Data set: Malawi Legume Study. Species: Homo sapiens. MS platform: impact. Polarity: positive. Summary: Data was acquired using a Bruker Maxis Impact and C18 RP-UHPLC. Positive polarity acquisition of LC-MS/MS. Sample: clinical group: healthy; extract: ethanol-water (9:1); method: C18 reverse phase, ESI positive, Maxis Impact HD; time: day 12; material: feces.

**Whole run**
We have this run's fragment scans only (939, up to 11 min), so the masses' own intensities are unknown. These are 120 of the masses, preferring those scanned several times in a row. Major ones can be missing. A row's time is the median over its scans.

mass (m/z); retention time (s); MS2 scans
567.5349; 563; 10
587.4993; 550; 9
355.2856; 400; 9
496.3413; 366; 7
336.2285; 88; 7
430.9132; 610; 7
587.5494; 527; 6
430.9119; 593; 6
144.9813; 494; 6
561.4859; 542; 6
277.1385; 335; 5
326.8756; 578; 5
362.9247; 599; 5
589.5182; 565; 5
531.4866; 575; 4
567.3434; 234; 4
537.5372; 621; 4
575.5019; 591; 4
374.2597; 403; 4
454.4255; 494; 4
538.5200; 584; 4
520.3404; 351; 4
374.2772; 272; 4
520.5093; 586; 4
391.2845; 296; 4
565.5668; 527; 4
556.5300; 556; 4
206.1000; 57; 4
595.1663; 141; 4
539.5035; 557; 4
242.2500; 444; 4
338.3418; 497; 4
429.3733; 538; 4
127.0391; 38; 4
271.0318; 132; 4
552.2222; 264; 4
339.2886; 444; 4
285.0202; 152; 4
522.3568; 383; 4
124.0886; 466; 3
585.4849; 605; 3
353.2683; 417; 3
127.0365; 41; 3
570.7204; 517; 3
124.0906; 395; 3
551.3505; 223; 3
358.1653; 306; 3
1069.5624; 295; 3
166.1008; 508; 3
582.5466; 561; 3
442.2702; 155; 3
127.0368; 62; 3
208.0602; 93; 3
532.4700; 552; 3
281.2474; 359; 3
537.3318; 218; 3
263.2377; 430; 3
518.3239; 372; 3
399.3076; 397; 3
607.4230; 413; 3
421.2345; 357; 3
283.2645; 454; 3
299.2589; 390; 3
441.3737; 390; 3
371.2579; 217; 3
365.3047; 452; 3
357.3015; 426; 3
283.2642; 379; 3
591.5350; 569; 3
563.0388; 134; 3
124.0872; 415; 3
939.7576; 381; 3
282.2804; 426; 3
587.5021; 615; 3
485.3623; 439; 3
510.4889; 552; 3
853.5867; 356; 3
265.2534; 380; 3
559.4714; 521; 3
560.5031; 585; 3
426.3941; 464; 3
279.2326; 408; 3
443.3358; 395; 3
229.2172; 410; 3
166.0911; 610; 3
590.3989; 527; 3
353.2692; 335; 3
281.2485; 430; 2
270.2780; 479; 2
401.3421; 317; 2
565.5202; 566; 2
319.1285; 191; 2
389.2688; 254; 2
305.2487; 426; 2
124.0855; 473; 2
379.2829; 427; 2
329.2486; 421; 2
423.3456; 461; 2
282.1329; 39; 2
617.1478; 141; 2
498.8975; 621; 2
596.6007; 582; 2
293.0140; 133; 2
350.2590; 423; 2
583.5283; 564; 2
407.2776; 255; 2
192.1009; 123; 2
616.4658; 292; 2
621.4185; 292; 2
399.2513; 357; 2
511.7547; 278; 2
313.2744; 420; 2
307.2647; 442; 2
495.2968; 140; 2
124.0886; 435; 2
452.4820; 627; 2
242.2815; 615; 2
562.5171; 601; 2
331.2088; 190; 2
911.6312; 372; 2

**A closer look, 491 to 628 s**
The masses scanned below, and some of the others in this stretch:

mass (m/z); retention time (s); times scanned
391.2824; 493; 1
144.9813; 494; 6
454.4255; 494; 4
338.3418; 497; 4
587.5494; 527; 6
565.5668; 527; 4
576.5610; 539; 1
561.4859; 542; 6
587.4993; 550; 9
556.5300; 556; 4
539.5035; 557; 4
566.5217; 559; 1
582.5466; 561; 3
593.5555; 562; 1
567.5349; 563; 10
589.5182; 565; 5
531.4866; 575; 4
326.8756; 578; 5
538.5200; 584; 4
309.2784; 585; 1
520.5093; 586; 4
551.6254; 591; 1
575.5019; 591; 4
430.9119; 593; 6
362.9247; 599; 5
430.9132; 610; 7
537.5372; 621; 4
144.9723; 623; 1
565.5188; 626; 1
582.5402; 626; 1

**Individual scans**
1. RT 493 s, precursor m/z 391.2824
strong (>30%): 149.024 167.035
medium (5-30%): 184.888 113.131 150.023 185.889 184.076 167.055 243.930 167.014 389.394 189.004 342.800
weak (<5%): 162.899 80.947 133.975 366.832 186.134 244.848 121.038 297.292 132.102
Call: C24H39O4+; most likely C24H38O4 as [M+H]+. No structure assigned. Estimated probability 0.84.
Peak formulas, by exact mass:
  167.035 C8H7O4+
  149.024 C8H5O3+
  113.131 C8H17+

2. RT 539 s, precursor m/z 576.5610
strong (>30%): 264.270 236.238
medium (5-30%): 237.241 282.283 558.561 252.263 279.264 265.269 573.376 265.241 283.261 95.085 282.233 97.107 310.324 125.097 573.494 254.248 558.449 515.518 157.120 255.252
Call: Low-mass fragments fit 125.097 C8H13O+. Formula: undetermined. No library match.

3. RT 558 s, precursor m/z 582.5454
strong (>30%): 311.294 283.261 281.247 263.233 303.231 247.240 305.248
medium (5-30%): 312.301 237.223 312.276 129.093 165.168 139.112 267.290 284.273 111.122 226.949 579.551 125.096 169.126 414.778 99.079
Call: Ion formula probably C36H72NO4+. Estimated probability 0.77.
Peak formulas, by exact mass:
  311.294 C20H39O2+
  305.248 C20H33O2+
  303.231 C20H31O2+
  283.261 C18H35O2+
  281.247 C18H33O2+
  237.223 C16H29O+
  139.112 C9H15O+
  129.093 C7H13O2+
  125.096 C8H13O+
  99.079 C6H11O+

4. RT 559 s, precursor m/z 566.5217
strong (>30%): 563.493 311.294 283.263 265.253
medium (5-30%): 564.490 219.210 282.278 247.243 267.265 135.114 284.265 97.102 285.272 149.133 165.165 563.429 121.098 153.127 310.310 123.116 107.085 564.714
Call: Low-mass fragments fit 165.165 C12H21+, 149.133 C11H17+, 97.102 C7H13+. Formula: undetermined. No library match.

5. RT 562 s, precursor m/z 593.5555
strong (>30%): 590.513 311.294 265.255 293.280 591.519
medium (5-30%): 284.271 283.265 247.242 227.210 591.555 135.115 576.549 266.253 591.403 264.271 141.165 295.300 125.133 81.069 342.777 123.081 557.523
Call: Low-mass fragments fit 141.165 C10H21+, 125.133 C9H17+, 123.081 C8H11O+. Formula: undetermined. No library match.

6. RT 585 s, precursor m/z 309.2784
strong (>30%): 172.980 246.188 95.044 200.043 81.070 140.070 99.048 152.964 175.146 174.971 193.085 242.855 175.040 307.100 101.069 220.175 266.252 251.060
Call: The ion is C20H37O2+. A better scan would help confirm this.

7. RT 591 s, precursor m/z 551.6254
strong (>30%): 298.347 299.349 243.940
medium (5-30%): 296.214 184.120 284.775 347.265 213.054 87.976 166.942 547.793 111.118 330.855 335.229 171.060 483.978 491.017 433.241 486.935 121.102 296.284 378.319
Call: Low-mass fragments fit 121.102 C9H13+, 111.118 C8H15+. Formula: undetermined. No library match.

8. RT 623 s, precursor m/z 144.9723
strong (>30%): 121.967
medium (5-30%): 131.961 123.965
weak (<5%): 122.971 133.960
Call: Reads as inorganic or metal-containing ion. Estimated probability 0.80.

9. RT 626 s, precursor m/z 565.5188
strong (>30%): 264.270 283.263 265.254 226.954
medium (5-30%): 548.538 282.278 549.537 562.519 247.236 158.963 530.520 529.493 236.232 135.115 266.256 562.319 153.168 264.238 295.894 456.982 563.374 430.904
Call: Ion formula probably C36H69O4+. Some main peaks are unassigned, so the spectrum may be mixed.

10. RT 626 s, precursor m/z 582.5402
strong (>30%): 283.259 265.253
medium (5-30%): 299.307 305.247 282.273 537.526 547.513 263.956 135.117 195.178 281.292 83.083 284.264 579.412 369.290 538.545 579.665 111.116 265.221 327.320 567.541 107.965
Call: Low-mass fragments fit 135.117 C10H15+, 111.116 C8H15+. Formula: undetermined. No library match.

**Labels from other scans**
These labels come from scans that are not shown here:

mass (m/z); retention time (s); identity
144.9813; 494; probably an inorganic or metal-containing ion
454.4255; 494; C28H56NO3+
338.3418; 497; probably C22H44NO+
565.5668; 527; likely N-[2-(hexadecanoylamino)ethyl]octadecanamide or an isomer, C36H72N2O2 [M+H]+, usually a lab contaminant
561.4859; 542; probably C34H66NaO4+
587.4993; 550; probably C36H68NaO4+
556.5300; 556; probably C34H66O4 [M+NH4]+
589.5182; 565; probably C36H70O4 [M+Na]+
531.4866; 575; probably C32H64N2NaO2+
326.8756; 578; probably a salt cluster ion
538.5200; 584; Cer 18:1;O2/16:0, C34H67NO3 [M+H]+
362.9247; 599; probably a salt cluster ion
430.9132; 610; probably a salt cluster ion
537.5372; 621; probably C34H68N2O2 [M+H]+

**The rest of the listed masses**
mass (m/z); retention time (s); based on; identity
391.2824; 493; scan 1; probably C24H38O4 [M+H]+
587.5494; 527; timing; probably [M+Na]+ of the molecule that gives 565.5668 (likely N-[2-(hexadecanoylamino)ethyl]octadecanamide or an isomer), usually a lab contaminant
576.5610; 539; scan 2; no label
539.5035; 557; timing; probably [M+H]+ of the molecule that gives 556.5300 (C34H66O4)
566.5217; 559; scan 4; no label
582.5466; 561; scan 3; tentatively C36H72NO4+
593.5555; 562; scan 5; no label
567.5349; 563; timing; probably [M+H]+ of the molecule that gives 589.5182 (C36H70O4)
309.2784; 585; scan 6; probably C20H37O2+
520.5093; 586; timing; probably [M+H-H2O]+ of the molecule that gives 538.5200 (Cer 18:1;O2/16:0)
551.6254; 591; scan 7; no label
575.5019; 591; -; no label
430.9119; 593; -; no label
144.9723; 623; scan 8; probably an inorganic or metal-containing ion
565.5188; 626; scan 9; tentatively C36H69O4+ (the spectrum may be mixed)
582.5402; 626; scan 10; no label

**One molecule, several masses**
- At 527 s, 2 masses probably come from one molecule, likely N-[2-(hexadecanoylamino)ethyl]octadecanamide or an isomer (C36H72N2O2), usually a lab contaminant: 565.5668 [M+H]+ and 587.5494 [M+Na]+.
- At 556 s, 2 masses probably come from one molecule, C34H66O4: 556.5300 [M+NH4]+ and 539.5035 [M+H]+.
- At 565 s, 2 masses probably come from one molecule, C36H70O4: 589.5182 [M+Na]+ and 567.5349 [M+H]+.
- At 584 s, 2 masses probably come from one molecule, Cer 18:1;O2/16:0 (C34H67NO3): 538.5200 [M+H]+ and 520.5093 [M+H-H2O]+.